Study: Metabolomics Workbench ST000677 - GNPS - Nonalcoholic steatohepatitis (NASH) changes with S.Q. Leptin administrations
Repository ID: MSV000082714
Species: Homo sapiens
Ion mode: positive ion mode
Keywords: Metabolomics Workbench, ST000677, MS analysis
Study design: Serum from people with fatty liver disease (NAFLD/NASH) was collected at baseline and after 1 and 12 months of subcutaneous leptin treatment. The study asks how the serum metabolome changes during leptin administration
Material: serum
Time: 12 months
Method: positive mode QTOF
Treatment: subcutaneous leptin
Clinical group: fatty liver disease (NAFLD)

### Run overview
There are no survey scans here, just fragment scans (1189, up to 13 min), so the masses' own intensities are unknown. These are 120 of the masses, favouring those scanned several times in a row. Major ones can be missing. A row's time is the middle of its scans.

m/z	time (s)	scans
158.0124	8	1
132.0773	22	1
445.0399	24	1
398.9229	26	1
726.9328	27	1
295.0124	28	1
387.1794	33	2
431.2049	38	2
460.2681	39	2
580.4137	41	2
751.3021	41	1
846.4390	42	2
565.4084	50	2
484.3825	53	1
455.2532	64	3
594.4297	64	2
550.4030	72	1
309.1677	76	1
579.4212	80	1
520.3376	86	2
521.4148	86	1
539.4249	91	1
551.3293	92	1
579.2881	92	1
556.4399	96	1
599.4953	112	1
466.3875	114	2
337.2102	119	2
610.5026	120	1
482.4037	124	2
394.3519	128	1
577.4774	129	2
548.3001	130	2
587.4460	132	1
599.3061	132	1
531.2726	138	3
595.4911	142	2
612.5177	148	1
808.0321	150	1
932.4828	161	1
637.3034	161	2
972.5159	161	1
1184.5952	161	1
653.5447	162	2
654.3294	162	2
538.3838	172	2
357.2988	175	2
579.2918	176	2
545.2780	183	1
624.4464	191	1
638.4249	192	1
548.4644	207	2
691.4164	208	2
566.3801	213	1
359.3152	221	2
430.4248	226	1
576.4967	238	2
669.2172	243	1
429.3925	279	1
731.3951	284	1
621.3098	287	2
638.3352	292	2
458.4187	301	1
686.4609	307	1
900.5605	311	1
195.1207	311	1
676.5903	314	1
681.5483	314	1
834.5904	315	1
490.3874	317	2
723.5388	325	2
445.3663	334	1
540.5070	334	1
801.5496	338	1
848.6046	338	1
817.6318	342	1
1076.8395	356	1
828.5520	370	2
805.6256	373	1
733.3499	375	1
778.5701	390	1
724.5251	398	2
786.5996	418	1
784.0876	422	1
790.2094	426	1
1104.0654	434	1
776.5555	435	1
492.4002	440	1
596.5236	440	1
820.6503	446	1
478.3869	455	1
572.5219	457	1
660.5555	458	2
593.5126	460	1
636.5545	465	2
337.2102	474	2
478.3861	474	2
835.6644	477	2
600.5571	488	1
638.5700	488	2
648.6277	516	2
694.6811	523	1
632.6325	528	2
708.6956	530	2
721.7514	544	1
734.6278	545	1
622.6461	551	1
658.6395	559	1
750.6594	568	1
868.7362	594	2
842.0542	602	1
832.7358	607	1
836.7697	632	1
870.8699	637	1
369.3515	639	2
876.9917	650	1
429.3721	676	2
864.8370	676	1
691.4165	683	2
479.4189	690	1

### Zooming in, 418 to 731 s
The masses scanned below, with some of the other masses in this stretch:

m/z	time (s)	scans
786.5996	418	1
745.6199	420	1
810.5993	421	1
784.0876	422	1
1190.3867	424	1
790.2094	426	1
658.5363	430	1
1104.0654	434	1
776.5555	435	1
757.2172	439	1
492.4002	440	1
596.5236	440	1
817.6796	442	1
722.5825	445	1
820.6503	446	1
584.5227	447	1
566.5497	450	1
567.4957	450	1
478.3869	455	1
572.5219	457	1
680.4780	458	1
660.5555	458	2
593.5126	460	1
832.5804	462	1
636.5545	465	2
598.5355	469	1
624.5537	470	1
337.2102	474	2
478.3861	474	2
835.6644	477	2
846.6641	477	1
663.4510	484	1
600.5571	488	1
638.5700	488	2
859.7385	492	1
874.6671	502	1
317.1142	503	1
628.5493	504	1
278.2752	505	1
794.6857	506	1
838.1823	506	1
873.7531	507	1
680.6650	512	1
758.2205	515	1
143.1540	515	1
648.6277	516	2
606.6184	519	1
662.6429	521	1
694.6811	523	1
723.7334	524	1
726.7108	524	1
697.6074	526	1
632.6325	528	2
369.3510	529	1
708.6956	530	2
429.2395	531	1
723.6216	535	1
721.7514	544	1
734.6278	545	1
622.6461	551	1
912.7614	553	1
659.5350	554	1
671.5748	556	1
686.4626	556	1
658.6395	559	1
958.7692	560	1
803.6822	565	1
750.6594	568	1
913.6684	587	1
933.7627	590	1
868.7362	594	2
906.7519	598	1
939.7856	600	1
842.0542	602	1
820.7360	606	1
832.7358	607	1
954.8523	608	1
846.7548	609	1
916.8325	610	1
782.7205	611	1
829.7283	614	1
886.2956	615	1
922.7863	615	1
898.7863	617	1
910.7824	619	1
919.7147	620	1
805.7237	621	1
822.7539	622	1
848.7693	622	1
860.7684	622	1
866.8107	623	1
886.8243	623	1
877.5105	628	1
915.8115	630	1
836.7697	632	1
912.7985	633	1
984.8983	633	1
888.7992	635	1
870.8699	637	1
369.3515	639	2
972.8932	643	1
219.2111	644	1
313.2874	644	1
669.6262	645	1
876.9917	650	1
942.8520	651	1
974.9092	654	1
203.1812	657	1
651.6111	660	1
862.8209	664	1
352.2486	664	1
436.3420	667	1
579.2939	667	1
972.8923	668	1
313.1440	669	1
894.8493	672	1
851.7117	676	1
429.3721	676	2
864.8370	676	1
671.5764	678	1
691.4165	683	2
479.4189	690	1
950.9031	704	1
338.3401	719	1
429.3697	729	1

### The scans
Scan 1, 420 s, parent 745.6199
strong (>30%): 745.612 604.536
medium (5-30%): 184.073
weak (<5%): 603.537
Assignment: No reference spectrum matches. Formula candidates: C42H86N2O6P+, score 0.58.

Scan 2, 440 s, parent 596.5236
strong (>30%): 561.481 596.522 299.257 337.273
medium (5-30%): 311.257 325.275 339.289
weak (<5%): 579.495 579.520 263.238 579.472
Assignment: Ion formula C36H70NO5+; adduct and structure open.

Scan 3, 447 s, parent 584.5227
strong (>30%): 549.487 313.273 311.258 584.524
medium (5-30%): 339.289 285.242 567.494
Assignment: DG 32:1, C35H66O5, [M+NH4]+; diacylglycerol by its class-specific fragments.
Fragment ions:
- 584.524 C35H70NO5+ (precursor)
- 567.494 C35H67O5+
- 549.487 C35H65O4+
- 339.289 C21H39O3+
- 313.273 C19H37O3+
- 311.258 C19H35O3+
- 285.242 C17H33O3+

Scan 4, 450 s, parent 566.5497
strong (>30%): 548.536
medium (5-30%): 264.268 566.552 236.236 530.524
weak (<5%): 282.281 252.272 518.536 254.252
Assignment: A weak lead: Cer 36:1;O2, C36H71NO3, [M+H]+.
Fragment ions:
- 566.552 C36H72NO3+ (precursor)
- 548.536 C36H70NO2+
- 264.268 C18H34N+
- 236.236 C16H30N+

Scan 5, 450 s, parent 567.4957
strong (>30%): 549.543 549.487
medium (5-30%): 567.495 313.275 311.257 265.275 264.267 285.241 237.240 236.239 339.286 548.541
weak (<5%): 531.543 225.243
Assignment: Appears at about the same time as scan 3, and the two masses fit one molecule, C35H66O5, as [M+NH4]+ there and [M+H]+ here. That would make the ion C35H67O5+.

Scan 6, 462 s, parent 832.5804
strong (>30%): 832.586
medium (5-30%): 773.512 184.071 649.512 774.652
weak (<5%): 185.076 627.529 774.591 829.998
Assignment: Best ion formula, uncertain: C46H84NNaO8P+. Likely class: Glycerophospholipids. A better scan would help confirm this.
Fragment ions:
- 832.586 C46H84NNaO8P+ (precursor)
- 773.512 C43H75NaO8P+

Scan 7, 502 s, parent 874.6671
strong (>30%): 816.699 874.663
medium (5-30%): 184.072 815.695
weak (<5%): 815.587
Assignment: Best ion formula, uncertain: C52H93NO7P+. Much of the strong signal is not assigned to this ion.

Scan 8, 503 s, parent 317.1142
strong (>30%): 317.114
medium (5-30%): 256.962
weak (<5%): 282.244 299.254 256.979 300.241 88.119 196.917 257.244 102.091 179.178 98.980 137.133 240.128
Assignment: Best ion formula, uncertain: C16H22KO4+. This ion alone may not settle the call.

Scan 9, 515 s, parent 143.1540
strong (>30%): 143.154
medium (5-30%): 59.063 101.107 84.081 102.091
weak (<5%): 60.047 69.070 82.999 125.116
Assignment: Ion C8H19N2+, likely [M+H]+ of C8H18N2; structure open.

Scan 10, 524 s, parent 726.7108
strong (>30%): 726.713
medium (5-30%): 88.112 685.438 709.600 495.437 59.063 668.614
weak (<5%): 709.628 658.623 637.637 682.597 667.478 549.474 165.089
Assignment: Best ion formula, uncertain: C49H92NO2+.

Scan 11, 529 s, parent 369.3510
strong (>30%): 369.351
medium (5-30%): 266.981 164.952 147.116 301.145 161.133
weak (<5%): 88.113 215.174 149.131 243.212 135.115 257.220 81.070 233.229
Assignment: Ion formula C27H45+; adduct and structure open.

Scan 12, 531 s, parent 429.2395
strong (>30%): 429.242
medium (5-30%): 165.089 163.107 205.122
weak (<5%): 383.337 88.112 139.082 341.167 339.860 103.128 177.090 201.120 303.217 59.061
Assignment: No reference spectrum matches. Formula: undetermined. Fragments with one fitting formula: 163.107 C6H15N2O3+, 88.112 C5H14N+, 59.061 C2H7N2+.

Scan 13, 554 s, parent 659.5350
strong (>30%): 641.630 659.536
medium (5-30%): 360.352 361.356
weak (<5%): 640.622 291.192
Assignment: Reads as inorganic or metal-containing ion.

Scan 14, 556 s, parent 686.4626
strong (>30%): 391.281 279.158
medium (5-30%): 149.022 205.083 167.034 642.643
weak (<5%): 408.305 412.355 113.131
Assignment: Best ion formula, uncertain: C40H64NO8+. This ion alone may not settle the call.
Fragment ions:
- 391.281 C24H39O4+
- 279.158 C16H23O4+
- 167.034 C8H7O4+
- 149.022 C8H5O3+

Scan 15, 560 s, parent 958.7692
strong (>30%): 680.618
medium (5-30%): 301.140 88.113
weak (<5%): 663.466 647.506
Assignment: Best ion formula, uncertain: C56H105NNaO9+. This ion alone may not settle the call.
Fragment ions:
- 301.140 C16H22NaO4+
- 88.113 C5H14N+

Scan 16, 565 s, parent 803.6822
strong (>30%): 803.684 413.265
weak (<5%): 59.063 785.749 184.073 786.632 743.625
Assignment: Best ion formula, uncertain: C49H91N2O6+. This ion alone may not settle the call.
Fragment ions:
- 803.684 C49H91N2O6+ (precursor)
- 413.265 C21H37N2O6+

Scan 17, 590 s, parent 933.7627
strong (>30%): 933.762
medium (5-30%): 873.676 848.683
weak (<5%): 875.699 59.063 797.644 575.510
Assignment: Best ion formula, uncertain: C59H101N2O6+. This ion alone may not settle the call.

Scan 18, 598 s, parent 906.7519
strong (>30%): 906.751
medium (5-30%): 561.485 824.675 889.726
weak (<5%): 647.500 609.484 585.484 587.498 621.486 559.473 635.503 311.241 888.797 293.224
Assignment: Ion formula C58H100NO6+; adduct and structure open. Likely class: Glycerolipids.
Fragment ions:
- 906.751 C58H100NO6+ (precursor)
- 889.726 C58H97O6+
- 824.675 C52H90NO6+
- 647.500 C43H67O4+
- 635.503 C42H67O4+
- 621.486 C41H65O4+
- 609.484 C40H65O4+
- 585.484 C38H65O4+
- 561.485 C36H65O4+
- 559.473 C36H63O4+

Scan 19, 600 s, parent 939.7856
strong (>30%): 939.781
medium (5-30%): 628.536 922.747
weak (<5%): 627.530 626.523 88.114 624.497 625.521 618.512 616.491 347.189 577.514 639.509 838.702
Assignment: Best ion formula, uncertain: C59H104NO7+. The selected precursor is its M+1 isotope peak.

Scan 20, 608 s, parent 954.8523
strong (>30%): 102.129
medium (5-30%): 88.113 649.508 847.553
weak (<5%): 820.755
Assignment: Best ion formula, uncertain: C61H112NO6+. Likely class: Glycerolipids.
Fragment ions:
- 820.755 C55H98NO3+

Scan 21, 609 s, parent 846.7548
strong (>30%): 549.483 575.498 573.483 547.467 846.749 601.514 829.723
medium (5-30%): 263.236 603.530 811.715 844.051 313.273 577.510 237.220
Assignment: Lipid: TG 50:3 (C53H96O6, [M+NH4]+).
Fragment ions:
- 846.749 C53H100NO6+ (precursor)
- 829.723 C53H97O6+
- 811.715 C53H95O5+
- 313.273 C19H37O3+
- 263.236 C18H31O+
- 237.220 C16H29O+

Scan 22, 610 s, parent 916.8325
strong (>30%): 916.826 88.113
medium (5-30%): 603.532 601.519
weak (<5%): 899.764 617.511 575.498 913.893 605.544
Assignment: Ion formula C58H110NO6+; adduct and structure open. A better scan would help confirm this.

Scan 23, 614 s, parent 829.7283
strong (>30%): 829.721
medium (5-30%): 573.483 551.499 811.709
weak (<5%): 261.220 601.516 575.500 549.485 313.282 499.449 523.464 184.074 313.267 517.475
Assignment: Elutes with scan 21, and together they fit one molecule, C53H96O6, as [M+NH4]+ there and [M+H]+ here. So this ion is probably C53H97O6+.

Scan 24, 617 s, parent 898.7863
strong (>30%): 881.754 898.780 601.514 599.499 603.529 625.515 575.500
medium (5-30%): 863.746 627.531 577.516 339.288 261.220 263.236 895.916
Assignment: Level 3: TG 54:5 | C57H100O6 | [M+NH4]+. Sum composition; the individual chains are not resolved.
Fragment ions:
- 898.780 C57H104NO6+ (precursor)
- 881.754 C57H101O6+
- 863.746 C57H99O5+
- 627.531 C41H71O4+
- 625.515 C41H69O4+
- 599.499 C39H67O4+
- 577.516 C37H69O4+
- 575.500 C37H67O4+
- 339.288 C21H39O3+
- 263.236 C18H31O+
- 261.220 C18H29O+

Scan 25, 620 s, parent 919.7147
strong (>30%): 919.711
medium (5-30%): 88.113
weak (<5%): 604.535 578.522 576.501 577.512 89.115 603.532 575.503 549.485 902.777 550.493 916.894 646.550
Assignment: Comes out with scan 24, and together they fit one molecule, C57H100O6, as [M+NH4]+ there and [M+K]+ here. That would make the ion C57H100KO6+.

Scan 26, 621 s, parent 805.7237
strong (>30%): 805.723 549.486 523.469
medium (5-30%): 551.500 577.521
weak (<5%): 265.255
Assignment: Best ion formula, uncertain: C51H97O6+. This ion alone may not settle the call.
Fragment ions:
- 805.723 C51H97O6+ (precursor)
- 577.521 C37H69O4+
- 551.500 C35H67O4+
- 549.486 C35H65O4+
- 523.469 C33H63O4+

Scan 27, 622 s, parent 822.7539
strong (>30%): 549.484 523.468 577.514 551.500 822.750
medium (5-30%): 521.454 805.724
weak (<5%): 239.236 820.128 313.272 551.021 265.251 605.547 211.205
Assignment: [M+NH4]+ of TG 48:1, C51H96O6 (rule-based lipid annotation). Only the total of carbons and double bonds is known.
Fragment ions:
- 822.750 C51H100NO6+ (precursor)
- 805.724 C51H97O6+
- 577.514 C37H69O4+
- 551.500 C35H67O4+
- 549.484 C35H65O4+
- 523.468 C33H63O4+
- 521.454 C33H61O4+
- 239.236 C16H31O+

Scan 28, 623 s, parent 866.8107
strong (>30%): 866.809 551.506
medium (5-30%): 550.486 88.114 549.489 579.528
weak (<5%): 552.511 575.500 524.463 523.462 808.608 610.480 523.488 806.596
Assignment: Ion C54H108NO6+, likely [M+NH4]+ of C54H104O6; structure open. Likely class: Glycerolipids. A better scan would help confirm this.
Fragment ions:
- 866.809 C54H108NO6+ (precursor)
- 551.506 C35H67O4+
- 524.463 C32H62NO4+

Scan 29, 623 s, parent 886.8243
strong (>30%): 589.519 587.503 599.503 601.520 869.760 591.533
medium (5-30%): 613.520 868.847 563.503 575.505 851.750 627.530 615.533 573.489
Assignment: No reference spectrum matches. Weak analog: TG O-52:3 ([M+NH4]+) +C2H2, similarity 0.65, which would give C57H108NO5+. Formula: undetermined.

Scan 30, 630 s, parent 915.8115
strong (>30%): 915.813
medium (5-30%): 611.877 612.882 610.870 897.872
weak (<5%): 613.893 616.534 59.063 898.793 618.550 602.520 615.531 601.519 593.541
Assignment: Best ion formula, uncertain: C57H107N2O6+. This ion alone may not settle the call.

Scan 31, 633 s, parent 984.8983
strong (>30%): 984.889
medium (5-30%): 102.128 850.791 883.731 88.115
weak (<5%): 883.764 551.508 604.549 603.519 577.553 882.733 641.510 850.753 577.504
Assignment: Ion formula C63H118NO6+; adduct and structure open. Likely class: Glycerolipids. A better scan would help confirm this.
Fragment ions:
- 984.889 C63H118NO6+ (precursor)
- 850.791 C61H102O+•
- 604.549 C35H74NO6+
- 603.519 C38H69NO4+•
- 577.553 C38H73O3+
- 577.504 C36H67NO4+•
- 551.508 C38H65NO+•

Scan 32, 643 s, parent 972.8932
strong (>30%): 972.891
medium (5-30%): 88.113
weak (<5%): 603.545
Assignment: Best ion formula, uncertain: C62H118NO6+. Likely class: Glycerolipids.

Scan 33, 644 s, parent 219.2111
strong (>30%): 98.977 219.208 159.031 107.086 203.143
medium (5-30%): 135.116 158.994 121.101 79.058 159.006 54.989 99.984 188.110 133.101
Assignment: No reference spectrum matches. Formula: undetermined. Fragments with one fitting formula: 133.101 C10H13+, 121.101 C9H13+, 107.086 C8H11+.

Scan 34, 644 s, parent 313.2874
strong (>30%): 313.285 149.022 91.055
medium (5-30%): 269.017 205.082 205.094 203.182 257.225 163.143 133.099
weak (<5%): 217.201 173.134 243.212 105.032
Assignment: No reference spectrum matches. Formula: undetermined. Neutral losses: C4H8 to 257.225. Fragments with one fitting formula: 91.055 C7H7+.

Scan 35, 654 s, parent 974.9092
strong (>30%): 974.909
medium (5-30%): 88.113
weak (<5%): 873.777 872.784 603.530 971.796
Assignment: Best ion formula, uncertain: C62H120NO6+.

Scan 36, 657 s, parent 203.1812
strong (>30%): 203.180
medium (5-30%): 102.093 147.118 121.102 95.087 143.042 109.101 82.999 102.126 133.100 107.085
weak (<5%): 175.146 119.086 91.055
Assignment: Possibly a dimer of the ion at 102.093. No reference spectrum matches. Formula: undetermined. Neutral losses: C4H8 to 147.118. Fragments with one fitting formula: 121.102 C9H13+, 119.086 C9H11+, 91.055 C7H7+.

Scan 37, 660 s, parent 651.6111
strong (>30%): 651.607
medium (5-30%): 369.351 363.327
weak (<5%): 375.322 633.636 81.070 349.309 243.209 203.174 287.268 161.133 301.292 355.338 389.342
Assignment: A weak lead: CE 18:1, C45H78O2, [M+H]+.
Fragment ions:
- 651.607 C45H79O2+ (precursor)
- 369.351 C27H45+
- 363.327 C24H43O2+
- 349.309 C23H41O2+
- 243.209 C18H27+
- 81.070 C6H9+

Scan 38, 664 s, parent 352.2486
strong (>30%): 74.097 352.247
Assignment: Ion formula C20H34NO4+; adduct and structure open. A better scan would help confirm this.

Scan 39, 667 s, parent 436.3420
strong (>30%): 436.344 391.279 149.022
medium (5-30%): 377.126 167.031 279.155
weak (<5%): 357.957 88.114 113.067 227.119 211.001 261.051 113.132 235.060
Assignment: Best ion formula, uncertain: C26H46NO4+. This spectrum alone may not be enough to confirm it.

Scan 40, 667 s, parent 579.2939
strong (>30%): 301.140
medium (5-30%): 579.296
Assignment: Best ion formula, uncertain: C32H44NaO8+. A better scan would help confirm this.
Fragment ions:
- 579.296 C32H44NaO8+ (precursor)
- 301.140 C16H22NaO4+

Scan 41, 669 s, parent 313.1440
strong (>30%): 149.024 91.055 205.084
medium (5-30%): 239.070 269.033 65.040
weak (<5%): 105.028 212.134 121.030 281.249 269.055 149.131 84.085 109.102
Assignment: Likely Benzyl butyl phthalate, CCCCOC(=O)c1ccccc1C(=O)OCc1ccccc1 or a close isomer (C19H20O4, [M+H]+). Likely class: Benzene and substituted derivatives.
Fragment ions:
- 239.070 C15H11O3+
- 205.084 C12H13O3+
- 149.024 C8H5O3+
- 91.055 C7H7+
Candidates for C19H20O4 [M+H]+, with the chance of each:
- 0.44 Benzyl butyl phthalate, CCCCOC(=O)c1ccccc1C(=O)OCc1ccccc1
- 0.56 something else

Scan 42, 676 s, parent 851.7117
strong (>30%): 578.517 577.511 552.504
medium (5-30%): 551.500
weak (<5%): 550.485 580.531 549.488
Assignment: Ion formula C53H96NaO6+; adduct and structure open. This ion alone may not settle the call.

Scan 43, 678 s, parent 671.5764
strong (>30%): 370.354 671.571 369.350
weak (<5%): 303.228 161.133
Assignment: Best ion formula, uncertain: C45H76NaO2+.

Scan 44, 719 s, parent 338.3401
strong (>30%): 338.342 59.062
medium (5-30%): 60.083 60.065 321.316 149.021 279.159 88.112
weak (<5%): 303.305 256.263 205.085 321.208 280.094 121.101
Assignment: Ion formula C22H44NO+; adduct and structure open.

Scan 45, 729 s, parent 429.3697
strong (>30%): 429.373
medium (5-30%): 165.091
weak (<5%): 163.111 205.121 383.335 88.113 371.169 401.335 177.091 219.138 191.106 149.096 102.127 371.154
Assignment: Ion formula C29H49O2+; adduct and structure open. A better scan would help confirm this.
Fragment ions:
- 429.373 C29H49O2+ (precursor)
- 219.138 C14H19O2+
- 205.121 C13H17O2+
- 191.106 C12H15O2+
- 177.091 C11H13O2+
- 165.091 C10H13O2+
- 163.111 C11H15O+
- 149.096 C10H13O+

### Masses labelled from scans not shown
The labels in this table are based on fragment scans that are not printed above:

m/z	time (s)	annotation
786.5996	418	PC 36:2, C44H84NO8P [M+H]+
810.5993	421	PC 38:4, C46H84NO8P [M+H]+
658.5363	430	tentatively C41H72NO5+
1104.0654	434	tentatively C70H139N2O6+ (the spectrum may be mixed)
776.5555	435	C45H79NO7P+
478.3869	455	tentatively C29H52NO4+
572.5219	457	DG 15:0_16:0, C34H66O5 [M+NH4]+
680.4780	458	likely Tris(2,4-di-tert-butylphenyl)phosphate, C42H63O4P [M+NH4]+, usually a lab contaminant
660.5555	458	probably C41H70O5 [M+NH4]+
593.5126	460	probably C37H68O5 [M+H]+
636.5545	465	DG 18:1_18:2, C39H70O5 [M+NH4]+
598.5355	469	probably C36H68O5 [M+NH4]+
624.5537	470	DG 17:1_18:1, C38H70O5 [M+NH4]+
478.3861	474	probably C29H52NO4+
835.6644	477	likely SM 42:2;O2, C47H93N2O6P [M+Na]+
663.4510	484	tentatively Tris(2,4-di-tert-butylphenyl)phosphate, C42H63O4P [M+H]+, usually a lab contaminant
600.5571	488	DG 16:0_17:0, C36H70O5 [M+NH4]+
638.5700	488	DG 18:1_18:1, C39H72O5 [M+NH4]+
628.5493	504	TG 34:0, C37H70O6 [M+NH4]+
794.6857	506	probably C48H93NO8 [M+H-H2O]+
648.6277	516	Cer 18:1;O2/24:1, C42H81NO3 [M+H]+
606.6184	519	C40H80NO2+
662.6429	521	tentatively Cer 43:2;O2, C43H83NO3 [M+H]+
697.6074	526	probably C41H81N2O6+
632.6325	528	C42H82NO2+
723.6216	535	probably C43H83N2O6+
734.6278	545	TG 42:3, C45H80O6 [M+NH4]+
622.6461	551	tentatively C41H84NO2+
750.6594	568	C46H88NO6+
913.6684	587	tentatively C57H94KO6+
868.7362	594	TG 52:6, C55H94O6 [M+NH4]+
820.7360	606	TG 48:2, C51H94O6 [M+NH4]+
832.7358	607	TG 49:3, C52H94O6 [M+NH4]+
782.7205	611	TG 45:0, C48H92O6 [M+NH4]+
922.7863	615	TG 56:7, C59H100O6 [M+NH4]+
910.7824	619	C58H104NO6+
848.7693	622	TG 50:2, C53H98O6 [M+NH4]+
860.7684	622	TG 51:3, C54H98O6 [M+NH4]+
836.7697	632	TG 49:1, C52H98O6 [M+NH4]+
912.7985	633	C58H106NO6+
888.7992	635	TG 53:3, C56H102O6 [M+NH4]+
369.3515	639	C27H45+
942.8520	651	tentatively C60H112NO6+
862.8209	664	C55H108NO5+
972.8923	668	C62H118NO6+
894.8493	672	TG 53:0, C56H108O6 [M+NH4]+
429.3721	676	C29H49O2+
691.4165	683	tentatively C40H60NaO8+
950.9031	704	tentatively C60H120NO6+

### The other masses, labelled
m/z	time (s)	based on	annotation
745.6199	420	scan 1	unknown
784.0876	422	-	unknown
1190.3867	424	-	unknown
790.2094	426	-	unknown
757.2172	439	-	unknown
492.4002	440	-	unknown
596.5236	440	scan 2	probably C36H70NO5+
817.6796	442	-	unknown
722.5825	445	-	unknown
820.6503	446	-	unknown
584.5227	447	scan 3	DG 32:1, C35H66O5 [M+NH4]+
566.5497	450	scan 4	tentatively Cer 36:1;O2, C36H71NO3 [M+H]+
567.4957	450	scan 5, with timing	probably [M+H]+ of the molecule that gives 584.5227 (DG 32:1)
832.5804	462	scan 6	tentatively C46H84NNaO8P+
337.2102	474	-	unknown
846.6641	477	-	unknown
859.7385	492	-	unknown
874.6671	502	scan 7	tentatively C52H93NO7P+ (the spectrum may be mixed)
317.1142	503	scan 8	tentatively C16H22KO4+
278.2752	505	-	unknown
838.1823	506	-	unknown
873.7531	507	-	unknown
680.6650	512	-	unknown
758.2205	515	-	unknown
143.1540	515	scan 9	probably C8H18N2 [M+H]+
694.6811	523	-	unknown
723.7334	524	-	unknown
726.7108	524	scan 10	tentatively C49H92NO2+
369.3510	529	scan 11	probably C27H45+
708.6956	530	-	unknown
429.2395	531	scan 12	unknown
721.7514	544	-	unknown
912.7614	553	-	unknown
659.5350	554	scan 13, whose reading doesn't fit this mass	unknown
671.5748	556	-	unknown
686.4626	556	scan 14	tentatively C40H64NO8+
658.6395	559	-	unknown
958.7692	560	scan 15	tentatively C56H105NNaO9+
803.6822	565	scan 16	tentatively C49H91N2O6+
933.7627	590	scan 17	tentatively C59H101N2O6+
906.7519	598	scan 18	C58H100NO6+
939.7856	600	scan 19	perhaps an isotope peak of C59H104NO7+
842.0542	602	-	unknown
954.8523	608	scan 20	tentatively C61H112NO6+
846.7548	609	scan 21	TG 50:3, C53H96O6 [M+NH4]+
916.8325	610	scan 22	probably C58H110NO6+
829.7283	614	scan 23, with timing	probably [M+H]+ of the molecule that gives 846.7548 (TG 50:3)
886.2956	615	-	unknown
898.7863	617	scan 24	TG 54:5, C57H100O6 [M+NH4]+
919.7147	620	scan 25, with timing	probably [M+K]+ of the molecule that gives 898.7863 (TG 54:5)
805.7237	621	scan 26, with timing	probably [M+H]+ of the molecule that gives 822.7539 (TG 48:1)
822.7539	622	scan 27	TG 48:1, C51H96O6 [M+NH4]+
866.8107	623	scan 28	probably C54H104O6 [M+NH4]+
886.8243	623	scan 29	unknown
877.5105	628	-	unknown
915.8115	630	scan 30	tentatively C57H107N2O6+
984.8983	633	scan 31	probably C63H118NO6+
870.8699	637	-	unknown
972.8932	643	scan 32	tentatively C62H118NO6+
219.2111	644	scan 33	unknown
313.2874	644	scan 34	unknown
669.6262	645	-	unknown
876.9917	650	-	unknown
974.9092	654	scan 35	tentatively C62H120NO6+
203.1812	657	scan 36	unknown
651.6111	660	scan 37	tentatively CE 18:1, C45H78O2 [M+H]+
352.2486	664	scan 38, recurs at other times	probably C20H34NO4+ (perhaps background, or a peak's tail)
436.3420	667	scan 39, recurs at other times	tentatively C26H46NO4+ (perhaps background, or a peak's tail)
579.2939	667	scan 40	tentatively C32H44NaO8+
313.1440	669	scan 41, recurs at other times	likely Benzyl butyl phthalate or an isomer, C19H20O4 [M+H]+, usually a lab contaminant (perhaps background, or a peak's tail)
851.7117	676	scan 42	probably C53H96NaO6+
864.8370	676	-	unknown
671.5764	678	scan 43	tentatively C45H76NaO2+
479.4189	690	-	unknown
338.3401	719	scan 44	probably C22H44NO+
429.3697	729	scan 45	probably C29H49O2+

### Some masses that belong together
- At 447 s, 2 masses probably come from one molecule, DG 32:1 (C35H66O5): 584.5227 [M+NH4]+ and 567.4957 [M+H]+.
- At 609 s, 2 masses probably come from one molecule, TG 50:3 (C53H96O6): 846.7548 [M+NH4]+ and 829.7283 [M+H]+.
- At 617 s, 2 masses probably come from one molecule, TG 54:5 (C57H100O6): 898.7863 [M+NH4]+ and 919.7147 [M+K]+.
- At 622 s, 2 masses probably come from one molecule, TG 48:1 (C51H96O6): 822.7539 [M+NH4]+ and 805.7237 [M+H]+.